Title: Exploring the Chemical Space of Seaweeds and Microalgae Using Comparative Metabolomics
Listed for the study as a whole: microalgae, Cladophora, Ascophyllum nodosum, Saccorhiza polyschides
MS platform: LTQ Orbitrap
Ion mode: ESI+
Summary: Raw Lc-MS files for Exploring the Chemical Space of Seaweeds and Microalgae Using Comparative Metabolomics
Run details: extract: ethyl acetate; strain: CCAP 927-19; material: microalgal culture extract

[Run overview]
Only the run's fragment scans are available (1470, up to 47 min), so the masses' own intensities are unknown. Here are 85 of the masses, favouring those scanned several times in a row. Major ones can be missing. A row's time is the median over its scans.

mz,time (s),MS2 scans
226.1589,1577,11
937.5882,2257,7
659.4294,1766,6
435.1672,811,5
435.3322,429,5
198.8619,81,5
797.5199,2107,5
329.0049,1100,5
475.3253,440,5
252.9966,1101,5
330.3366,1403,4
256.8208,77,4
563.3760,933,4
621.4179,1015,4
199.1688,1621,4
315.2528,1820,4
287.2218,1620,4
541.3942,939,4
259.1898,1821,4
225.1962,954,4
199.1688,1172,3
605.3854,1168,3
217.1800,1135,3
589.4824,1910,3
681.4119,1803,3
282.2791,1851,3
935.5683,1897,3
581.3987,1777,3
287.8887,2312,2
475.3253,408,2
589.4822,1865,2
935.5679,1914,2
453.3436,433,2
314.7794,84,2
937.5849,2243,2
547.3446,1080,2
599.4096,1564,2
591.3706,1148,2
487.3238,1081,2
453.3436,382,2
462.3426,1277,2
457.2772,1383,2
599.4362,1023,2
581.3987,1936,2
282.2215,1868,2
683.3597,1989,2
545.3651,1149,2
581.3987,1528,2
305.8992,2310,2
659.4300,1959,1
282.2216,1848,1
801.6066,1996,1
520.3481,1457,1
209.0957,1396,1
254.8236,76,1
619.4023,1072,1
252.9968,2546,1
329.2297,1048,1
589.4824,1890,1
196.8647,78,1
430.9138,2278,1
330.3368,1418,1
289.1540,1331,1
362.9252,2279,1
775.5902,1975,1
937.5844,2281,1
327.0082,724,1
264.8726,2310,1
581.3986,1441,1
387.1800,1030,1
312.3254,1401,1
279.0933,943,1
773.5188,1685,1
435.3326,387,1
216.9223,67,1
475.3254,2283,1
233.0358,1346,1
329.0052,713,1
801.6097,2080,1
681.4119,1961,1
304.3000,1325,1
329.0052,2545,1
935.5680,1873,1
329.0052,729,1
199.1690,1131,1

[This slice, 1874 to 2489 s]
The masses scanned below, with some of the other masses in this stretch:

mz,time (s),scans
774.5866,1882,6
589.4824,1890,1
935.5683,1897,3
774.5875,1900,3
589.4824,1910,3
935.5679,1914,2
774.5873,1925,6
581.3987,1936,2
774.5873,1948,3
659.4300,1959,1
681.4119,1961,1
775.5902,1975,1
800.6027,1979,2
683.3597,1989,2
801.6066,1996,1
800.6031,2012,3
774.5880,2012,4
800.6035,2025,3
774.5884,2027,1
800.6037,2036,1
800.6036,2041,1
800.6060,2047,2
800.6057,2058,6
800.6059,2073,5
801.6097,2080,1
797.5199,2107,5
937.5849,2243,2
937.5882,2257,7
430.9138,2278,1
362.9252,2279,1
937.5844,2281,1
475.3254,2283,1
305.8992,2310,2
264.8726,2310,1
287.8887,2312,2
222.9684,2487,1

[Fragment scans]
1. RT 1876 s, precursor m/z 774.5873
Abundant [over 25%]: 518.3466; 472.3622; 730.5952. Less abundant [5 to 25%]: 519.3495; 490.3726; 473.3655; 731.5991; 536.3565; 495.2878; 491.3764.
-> Tentative composition C46H80NO8+.
Peak formulas, by exact mass:
- 472.3622 C26H50NO6+
- 490.3726 C26H52NO7+
- 518.3466 C30H48NO6+

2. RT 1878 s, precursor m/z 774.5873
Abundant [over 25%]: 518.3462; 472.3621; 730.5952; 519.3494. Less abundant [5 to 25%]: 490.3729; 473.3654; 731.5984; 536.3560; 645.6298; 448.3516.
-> Tentative composition C46H80NO8+.
Peak formulas, by exact mass:
- 472.3621 C26H50NO6+
- 490.3729 C26H52NO7+
- 518.3462 C30H48NO6+

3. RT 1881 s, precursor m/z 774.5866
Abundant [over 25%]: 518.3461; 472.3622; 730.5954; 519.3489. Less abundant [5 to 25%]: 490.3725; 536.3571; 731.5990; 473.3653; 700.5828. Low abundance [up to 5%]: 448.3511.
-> Tentative composition C46H80NO8+.
Peak formulas, by exact mass:
- 472.3622 C26H50NO6+
- 490.3725 C26H52NO7+
- 518.3461 C30H48NO6+
- 536.3571 C30H50NO7+

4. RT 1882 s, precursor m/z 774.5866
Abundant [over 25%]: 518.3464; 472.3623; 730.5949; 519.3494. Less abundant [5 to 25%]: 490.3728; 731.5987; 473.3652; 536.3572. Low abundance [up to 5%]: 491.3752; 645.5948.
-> Tentative composition C46H80NO8+.
Peak formulas, by exact mass:
- 472.3623 C26H50NO6+
- 490.3728 C26H52NO7+
- 518.3464 C30H48NO6+
- 536.3572 C30H50NO7+

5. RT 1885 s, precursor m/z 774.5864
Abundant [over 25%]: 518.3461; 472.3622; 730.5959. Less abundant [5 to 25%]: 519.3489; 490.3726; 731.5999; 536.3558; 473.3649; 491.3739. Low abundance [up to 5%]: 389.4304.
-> Tentative composition C46H80NO8+.
Peak formulas, by exact mass:
- 472.3622 C26H50NO6+
- 490.3726 C26H52NO7+
- 518.3461 C30H48NO6+
- 730.5959 C45H80NO6+

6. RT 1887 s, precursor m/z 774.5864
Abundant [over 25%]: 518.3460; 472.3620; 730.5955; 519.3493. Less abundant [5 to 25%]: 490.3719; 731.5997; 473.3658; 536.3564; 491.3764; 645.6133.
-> Tentative composition C46H80NO8+.

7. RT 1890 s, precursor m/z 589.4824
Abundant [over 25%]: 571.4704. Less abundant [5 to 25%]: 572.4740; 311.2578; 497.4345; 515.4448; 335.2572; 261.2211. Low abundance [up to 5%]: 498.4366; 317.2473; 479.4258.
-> C37H65O5+; most likely C37H64O5 as [M+H]+. No structure assigned. Estimated probability 0.99. Likely class: Glycerolipids.
Peak formulas, by exact mass:
- 261.2211 C18H29O+
- 311.2578 C19H35O3+
- 335.2572 C21H35O3+
- 497.4345 C34H57O2+
- 515.4448 C34H59O3+
- 571.4704 C37H63O4+

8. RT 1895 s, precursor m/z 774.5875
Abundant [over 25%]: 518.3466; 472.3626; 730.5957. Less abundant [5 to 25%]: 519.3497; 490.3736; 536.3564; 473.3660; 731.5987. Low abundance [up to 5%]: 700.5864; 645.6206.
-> Tentative composition C46H80NO8+.
Peak formulas, by exact mass:
- 472.3626 C26H50NO6+
- 490.3736 C26H52NO7+
- 518.3466 C30H48NO6+

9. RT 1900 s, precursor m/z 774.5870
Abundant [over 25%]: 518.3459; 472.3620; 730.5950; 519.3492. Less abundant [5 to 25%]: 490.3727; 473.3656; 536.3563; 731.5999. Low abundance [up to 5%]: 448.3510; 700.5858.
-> Tentative composition C46H80NO8+.

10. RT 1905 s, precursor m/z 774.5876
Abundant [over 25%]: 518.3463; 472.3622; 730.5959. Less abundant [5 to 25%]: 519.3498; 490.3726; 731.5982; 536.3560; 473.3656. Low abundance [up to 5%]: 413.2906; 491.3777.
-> Tentative composition C46H80NO8+.
Peak formulas, by exact mass:
- 472.3622 C26H50NO6+
- 490.3726 C26H52NO7+
- 518.3463 C30H48NO6+
- 730.5959 C45H80NO6+

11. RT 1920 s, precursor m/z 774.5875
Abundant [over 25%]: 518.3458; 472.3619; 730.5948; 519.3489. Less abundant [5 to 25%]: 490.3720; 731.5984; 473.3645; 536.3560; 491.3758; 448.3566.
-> Tentative composition C46H80NO8+.

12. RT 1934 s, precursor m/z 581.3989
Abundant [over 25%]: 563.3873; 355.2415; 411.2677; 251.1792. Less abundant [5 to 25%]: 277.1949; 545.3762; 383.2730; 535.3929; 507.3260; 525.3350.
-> The ion is C40H53O3+. Estimated probability 0.92.
Peak formulas, by exact mass:
- 251.1792 C19H23+
- 277.1949 C21H25+
- 355.2415 C27H31+
- 383.2730 C29H35+
- 411.2677 C30H35O+
- 507.3260 C36H43O2+
- 525.3350 C36H45O3+
- 535.3929 C39H51O+
- 545.3762 C40H49O+
- 563.3873 C40H51O2+

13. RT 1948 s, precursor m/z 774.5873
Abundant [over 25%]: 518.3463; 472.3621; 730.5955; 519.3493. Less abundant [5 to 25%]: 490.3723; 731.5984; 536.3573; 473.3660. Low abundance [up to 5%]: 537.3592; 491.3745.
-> Tentative composition C46H80NO8+.
Peak formulas, by exact mass:
- 472.3621 C26H50NO6+
- 490.3723 C26H52NO7+
- 518.3463 C30H48NO6+
- 536.3573 C30H50NO7+

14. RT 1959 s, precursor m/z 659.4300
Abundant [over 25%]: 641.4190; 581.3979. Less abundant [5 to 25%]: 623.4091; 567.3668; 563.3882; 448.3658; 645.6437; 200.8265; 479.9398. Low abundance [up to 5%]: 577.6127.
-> [M+H]+ of C42H58O6, probably Fucoxanthin, CC(=O)OC1CC(C)(C)C(=C=CC(C)=CC=CC(C)=CC=CC=C(C)C=CC=C(C)C(=O)CC23OC2(C)CC(O)CC3(C)C)C(C)(O)C1. Estimated probability 0.88.
Possible structures for C42H58O6 [M+H]+ (probability):
- 0.88 Fucoxanthin, CC(=O)OC1CC(C)(C)C(=C=CC(C)=CC=CC(C)=CC=CC=C(C)C=CC=C(C)C(=O)CC23OC2(C)CC(O)CC3(C)C)C(C)(O)C1
- 0.12 something else
Peak formulas, by exact mass:
- 563.3882 C40H51O2+
- 567.3668 C35H51O6+
- 581.3979 C40H53O3+
- 623.4091 C42H55O4+
- 641.4190 C42H57O5+

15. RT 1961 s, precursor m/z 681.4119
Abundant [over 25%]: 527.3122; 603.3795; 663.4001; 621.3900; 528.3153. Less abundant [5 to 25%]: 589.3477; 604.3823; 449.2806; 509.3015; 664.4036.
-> Appears at about the same time as scan 14, and together they fit one molecule, C42H58O6, as [M+H]+ there and [M+Na]+ here. [M+Na]+ of C42H58O6; probably Fucoxanthin, CC(=O)OC1CC(C)(C)C(=C=CC(C)=CC=CC(C)=CC=CC=C(C)C=CC=C(C)C(=O)CC23OC2(C)CC(O)CC3(C)C)C(C)(O)C1 or a near isomer. Estimated probability 0.86.
Possible structures for C42H58O6 [M+Na]+ (probability):
- 0.40 Fucoxanthin, CC(=O)OC1CC(C)(C)C(=C=CC(C)=CC=CC(C)=CC=CC=C(C)C=CC=C(C)C(=O)CC23OC2(C)CC(O)CC3(C)C)C(C)(O)C1
- 0.03 CC(=O)OC1CC(C)(C)C2(C=CC(C)=CC=CC(C)=CC=CC=C(C)C=CC=C(C)C(=O)CC34OC3(C)CC(O)CC4(C)C)OC2(C)C1
- 0.57 something else
Peak formulas, by exact mass:
- 449.2806 C31H38NaO+
- 509.3015 C33H42NaO3+
- 527.3122 C33H44NaO4+
- 603.3795 C40H52NaO3+
- 621.3900 C40H54NaO4+
- 663.4001 C42H56NaO5+

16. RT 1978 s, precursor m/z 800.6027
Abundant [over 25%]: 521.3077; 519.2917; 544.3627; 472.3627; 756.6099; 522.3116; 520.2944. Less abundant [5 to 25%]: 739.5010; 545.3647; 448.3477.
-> Tentative composition C48H82NO8+.

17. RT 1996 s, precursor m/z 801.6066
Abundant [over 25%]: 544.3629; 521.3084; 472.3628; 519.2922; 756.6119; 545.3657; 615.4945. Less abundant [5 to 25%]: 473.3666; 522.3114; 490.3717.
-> Tentative composition C48H82NO8+. What was isolated is the M+1 isotope of that ion.

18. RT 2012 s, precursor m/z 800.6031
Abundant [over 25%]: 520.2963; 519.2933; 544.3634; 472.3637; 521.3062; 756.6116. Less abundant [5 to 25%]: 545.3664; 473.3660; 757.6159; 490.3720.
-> Tentative composition C48H82NO8+.

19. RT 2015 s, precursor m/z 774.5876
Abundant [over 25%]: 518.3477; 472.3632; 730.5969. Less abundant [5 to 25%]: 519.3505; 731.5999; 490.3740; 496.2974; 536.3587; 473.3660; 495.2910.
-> Tentative composition C46H80NO8+.
Peak formulas, by exact mass:
- 472.3632 C26H50NO6+
- 490.3740 C26H52NO7+
- 518.3477 C30H48NO6+
- 536.3587 C30H50NO7+
- 730.5969 C45H80NO6+

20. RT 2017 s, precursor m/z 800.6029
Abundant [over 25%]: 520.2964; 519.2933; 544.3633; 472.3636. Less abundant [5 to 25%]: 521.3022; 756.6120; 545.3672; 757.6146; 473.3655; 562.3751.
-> Tentative composition C48H82NO8+.

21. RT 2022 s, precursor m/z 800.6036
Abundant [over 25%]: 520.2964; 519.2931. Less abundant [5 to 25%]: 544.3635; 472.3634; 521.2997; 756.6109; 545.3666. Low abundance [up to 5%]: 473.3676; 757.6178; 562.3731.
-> Tentative composition C48H82NO8+.

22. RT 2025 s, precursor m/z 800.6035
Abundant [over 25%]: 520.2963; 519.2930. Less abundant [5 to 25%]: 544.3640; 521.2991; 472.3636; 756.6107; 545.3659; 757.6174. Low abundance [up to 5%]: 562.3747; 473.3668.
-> Tentative composition C48H82NO8+.

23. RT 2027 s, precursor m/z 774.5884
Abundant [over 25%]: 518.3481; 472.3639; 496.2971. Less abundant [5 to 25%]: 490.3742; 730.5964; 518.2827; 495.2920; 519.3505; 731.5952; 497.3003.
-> Tentative composition C46H80NO8+.
Peak formulas, by exact mass:
- 472.3639 C26H50NO6+
- 490.3742 C26H52NO7+
- 518.3481 C30H48NO6+
- 730.5964 C45H80NO6+

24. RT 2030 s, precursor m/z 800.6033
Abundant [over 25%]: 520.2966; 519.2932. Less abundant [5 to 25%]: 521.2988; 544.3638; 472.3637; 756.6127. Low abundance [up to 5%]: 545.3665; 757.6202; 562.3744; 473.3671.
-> Tentative composition C48H82NO8+.

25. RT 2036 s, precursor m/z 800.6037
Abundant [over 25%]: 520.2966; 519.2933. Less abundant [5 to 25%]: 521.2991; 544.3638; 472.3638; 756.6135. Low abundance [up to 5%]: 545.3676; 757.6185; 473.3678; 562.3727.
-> Tentative composition C48H82NO8+.

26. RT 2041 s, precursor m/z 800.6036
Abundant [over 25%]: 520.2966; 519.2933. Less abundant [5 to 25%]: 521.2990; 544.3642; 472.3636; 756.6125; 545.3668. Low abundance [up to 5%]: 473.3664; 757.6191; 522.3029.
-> Tentative composition C48H82NO8+.

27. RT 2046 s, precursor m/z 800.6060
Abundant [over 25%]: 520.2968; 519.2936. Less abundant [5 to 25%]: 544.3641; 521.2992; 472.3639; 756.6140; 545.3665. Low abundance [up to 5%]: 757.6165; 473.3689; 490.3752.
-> Tentative composition C48H82NO8+.

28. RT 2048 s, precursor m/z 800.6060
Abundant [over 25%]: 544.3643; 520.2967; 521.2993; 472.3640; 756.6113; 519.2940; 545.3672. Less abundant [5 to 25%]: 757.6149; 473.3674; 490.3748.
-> C48H82NO8+; most likely C48H81NO8 as [M+H]+. No structure assigned. Estimated probability 0.78.
Peak formulas, by exact mass:
- 472.3640 C26H50NO6+
- 490.3748 C26H52NO7+
- 519.2940 C29H43O8+
- 521.2993 C28H43NO8+•
- 544.3643 C32H50NO6+

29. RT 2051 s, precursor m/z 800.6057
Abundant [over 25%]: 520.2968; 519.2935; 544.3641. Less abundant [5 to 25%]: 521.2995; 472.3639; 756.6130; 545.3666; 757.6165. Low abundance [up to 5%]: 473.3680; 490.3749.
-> Tentative composition C48H82NO8+.

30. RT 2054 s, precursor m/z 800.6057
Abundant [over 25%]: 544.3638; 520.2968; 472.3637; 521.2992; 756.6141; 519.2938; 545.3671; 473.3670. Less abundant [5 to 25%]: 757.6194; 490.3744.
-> C48H82NO8+; most likely C48H81NO8 as [M+H]+. No structure assigned. This scan alone may not settle the call. Estimated probability 0.75.
Peak formulas, by exact mass:
- 472.3637 C26H50NO6+
- 490.3744 C26H52NO7+
- 519.2938 C29H43O8+
- 521.2992 C28H43NO8+•
- 544.3638 C32H50NO6+
- 756.6141 C47H82NO6+

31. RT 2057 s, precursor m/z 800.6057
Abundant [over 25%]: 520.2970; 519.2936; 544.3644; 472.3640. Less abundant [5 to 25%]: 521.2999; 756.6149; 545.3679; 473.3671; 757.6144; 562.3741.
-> Tentative composition C48H82NO8+.

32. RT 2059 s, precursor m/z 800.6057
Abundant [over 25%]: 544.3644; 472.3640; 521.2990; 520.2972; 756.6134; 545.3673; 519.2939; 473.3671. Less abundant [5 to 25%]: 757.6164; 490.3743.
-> C48H82NO8+; most likely C48H81NO8 as [M+H]+. No structure assigned. This scan alone may not settle the call. Estimated probability 0.74.
Peak formulas, by exact mass:
- 472.3640 C26H50NO6+
- 490.3743 C26H52NO7+
- 519.2939 C29H43O8+
- 521.2990 C28H43NO8+•
- 544.3644 C32H50NO6+
- 756.6134 C47H82NO6+

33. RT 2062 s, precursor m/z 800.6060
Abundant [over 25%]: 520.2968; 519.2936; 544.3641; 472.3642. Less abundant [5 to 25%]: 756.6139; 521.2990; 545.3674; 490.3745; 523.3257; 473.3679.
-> Tentative composition C48H82NO8+.

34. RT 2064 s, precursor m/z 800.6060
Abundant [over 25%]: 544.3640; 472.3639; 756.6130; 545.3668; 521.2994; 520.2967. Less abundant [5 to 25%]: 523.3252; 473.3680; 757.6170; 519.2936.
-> C48H82NO8+; most likely C48H81NO8 as [M+H]+. No structure assigned. This scan alone may not settle the call. Estimated probability 0.74.
Peak formulas, by exact mass:
- 472.3639 C26H50NO6+
- 521.2994 C28H43NO8+•
- 523.3252 C29H47O8+
- 544.3640 C32H50NO6+
- 756.6130 C47H82NO6+

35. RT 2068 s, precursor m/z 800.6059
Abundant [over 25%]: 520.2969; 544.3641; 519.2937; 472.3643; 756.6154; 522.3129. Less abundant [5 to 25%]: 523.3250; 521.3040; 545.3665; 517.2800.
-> Tentative composition C48H82NO8+. Estimated probability 0.80.
Peak formulas, by exact mass:
- 472.3643 C26H50NO6+
- 517.2800 C29H41O8+
- 519.2937 C29H43O8+
- 523.3250 C29H47O8+
- 544.3641 C32H50NO6+
- 756.6154 C47H82NO6+

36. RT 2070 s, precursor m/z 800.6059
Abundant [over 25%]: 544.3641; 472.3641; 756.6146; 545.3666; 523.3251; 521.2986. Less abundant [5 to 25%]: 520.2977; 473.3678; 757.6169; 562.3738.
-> C48H82NO8+; most likely C48H81NO8 as [M+H]+. No structure assigned. This scan alone may not settle the call. Estimated probability 0.74.
Peak formulas, by exact mass:
- 472.3641 C26H50NO6+
- 521.2986 C28H43NO8+•
- 523.3251 C29H47O8+
- 544.3641 C32H50NO6+
- 562.3738 C32H52NO7+
- 756.6146 C47H82NO6+

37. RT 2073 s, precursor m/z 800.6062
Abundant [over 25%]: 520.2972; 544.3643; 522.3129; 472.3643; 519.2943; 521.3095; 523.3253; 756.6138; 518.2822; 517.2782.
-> Tentative composition C48H82NO8+. Estimated probability 0.80.
Peak formulas, by exact mass:
- 472.3643 C26H50NO6+
- 517.2782 C29H41O8+
- 519.2943 C29H43O8+
- 521.3095 C29H45O8+
- 523.3253 C29H47O8+
- 544.3643 C32H50NO6+
- 756.6138 C47H82NO6+

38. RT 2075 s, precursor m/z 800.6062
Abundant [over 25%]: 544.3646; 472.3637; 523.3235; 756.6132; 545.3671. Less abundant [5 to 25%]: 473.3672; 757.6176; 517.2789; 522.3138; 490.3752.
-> C48H82NO8+; most likely C48H81NO8 as [M+H]+. No structure assigned. This scan alone may not settle the call. Estimated probability 0.74.
Peak formulas, by exact mass:
- 472.3637 C26H50NO6+
- 490.3752 C26H52NO7+
- 517.2789 C29H41O8+
- 544.3646 C32H50NO6+
- 756.6132 C47H82NO6+

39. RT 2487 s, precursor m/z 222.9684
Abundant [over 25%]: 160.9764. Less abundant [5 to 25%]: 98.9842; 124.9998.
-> Tentative composition C4H10Cl2O4P+. Possibly formed in the source. Estimated probability 0.71.

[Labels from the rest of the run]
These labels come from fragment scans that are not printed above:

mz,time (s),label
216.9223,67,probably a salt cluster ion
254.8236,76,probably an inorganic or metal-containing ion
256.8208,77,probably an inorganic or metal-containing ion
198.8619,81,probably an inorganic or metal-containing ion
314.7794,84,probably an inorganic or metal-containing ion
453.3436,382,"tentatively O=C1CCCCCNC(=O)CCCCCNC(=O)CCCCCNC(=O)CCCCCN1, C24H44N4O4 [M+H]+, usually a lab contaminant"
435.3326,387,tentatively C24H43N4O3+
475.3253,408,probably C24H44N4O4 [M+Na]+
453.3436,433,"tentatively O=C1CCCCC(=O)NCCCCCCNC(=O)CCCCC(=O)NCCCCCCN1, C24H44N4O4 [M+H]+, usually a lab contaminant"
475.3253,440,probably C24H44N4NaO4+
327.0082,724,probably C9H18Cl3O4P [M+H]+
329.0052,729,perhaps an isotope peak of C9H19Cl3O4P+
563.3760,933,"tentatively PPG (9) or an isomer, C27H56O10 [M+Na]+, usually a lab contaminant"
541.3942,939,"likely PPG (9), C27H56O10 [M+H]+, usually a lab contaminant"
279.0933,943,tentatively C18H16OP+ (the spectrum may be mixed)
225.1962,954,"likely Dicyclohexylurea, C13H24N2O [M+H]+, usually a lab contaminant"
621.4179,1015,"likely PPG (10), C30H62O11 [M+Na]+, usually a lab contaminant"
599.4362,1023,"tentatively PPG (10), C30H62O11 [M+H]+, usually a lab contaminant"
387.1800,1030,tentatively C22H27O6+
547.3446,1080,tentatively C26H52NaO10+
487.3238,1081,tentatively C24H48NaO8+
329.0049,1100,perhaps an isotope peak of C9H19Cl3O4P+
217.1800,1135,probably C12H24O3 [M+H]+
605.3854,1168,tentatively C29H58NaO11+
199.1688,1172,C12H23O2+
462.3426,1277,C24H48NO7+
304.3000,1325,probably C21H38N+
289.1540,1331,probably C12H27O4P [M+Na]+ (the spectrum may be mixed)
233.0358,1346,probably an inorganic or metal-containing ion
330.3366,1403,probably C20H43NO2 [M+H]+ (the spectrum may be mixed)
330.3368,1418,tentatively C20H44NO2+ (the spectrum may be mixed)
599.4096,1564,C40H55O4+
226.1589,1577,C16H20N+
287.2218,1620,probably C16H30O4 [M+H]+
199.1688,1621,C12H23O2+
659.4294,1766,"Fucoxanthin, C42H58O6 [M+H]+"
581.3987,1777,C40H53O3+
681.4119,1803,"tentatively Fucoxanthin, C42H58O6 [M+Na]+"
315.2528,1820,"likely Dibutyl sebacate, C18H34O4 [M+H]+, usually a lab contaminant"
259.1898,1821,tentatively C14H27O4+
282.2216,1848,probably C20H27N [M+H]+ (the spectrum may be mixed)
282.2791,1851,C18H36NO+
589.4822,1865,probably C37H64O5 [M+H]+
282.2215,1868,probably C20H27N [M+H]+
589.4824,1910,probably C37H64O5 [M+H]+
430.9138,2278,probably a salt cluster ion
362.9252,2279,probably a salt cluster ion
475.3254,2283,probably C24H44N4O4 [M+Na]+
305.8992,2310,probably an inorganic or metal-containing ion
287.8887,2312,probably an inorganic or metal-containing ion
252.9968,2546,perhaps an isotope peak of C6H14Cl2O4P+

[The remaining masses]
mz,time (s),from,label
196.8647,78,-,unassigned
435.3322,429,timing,"probably [M+H-H2O]+ of the molecule that gives 453.3436 (tentatively O=C1CCCCC(=O)NCCCCCCNC(=O)CCCCC(=O)NCCCCCCN1), usually a lab contaminant"
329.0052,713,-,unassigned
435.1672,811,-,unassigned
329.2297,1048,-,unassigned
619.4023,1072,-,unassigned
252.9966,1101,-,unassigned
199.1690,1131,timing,probably [M+H-H2O]+ of the molecule that gives 217.1800 (C12H24O3)
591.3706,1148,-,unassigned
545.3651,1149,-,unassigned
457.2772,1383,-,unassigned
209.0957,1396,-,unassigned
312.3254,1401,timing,probably [M+H-H2O]+ of the molecule that gives 330.3366 (C20H43NO2)
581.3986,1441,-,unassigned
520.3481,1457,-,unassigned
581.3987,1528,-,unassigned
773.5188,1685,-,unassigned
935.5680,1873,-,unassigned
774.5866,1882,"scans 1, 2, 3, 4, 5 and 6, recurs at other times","tentatively C46H80NO8+ (perhaps background, or a peak's tail)"
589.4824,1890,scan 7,probably C37H64O5 [M+H]+
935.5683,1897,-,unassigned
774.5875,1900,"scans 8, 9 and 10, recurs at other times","tentatively C46H80NO8+ (perhaps background, or a peak's tail)"
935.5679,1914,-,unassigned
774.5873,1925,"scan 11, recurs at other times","tentatively C46H80NO8+ (perhaps background, or a peak's tail)"
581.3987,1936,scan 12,C40H53O3+
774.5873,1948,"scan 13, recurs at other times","tentatively C46H80NO8+ (perhaps background, or a peak's tail)"
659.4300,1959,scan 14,"likely Fucoxanthin, C42H58O6 [M+H]+"
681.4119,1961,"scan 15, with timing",probably [M+Na]+ of the molecule that gives 659.4300 (likely Fucoxanthin)
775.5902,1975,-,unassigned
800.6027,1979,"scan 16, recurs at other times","tentatively C48H82NO8+ (perhaps background, or a peak's tail)"
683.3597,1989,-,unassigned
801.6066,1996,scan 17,perhaps an isotope peak of C48H82NO8+
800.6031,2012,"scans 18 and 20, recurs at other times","tentatively C48H82NO8+ (perhaps background, or a peak's tail)"
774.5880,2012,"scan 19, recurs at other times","tentatively C46H80NO8+ (perhaps background, or a peak's tail)"
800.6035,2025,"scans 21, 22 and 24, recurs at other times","tentatively C48H82NO8+ (perhaps background, or a peak's tail)"
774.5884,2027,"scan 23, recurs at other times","tentatively C46H80NO8+ (perhaps background, or a peak's tail)"
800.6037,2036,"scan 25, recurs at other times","tentatively C48H82NO8+ (perhaps background, or a peak's tail)"
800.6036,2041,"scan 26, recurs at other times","tentatively C48H82NO8+ (perhaps background, or a peak's tail)"
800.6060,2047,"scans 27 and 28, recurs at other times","probably C48H81NO8 [M+H]+ (perhaps background, or a peak's tail)"
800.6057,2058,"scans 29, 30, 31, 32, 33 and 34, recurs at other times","probably C48H81NO8 [M+H]+ (perhaps background, or a peak's tail)"
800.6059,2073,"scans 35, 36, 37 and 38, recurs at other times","probably C48H81NO8 [M+H]+ (perhaps background, or a peak's tail)"
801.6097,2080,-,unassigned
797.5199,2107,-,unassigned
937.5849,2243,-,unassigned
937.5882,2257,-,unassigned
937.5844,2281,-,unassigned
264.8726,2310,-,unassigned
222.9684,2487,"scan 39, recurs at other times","tentatively C4H10Cl2O4P+ (perhaps background, or a peak's tail)"
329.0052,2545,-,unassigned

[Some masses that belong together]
- At 433 s, 2 masses probably come from one molecule, tentatively O=C1CCCCC(=O)NCCCCCCNC(=O)CCCCC(=O)NCCCCCCN1 (C24H44N4O4), usually a lab contaminant: 453.3436 [M+H]+ and 435.3322 [M+H-H2O]+.
- At 1135 s, 2 masses probably come from one molecule, C12H24O3: 217.1800 [M+H]+ and 199.1690 [M+H-H2O]+.
- At 1403 s, 2 masses probably come from one molecule, C20H43NO2: 330.3366 [M+H]+ and 312.3254 [M+H-H2O]+.
- At 1959 s, 2 masses probably come from one molecule, likely Fucoxanthin (C42H58O6): 659.4300 [M+H]+ and 681.4119 [M+Na]+.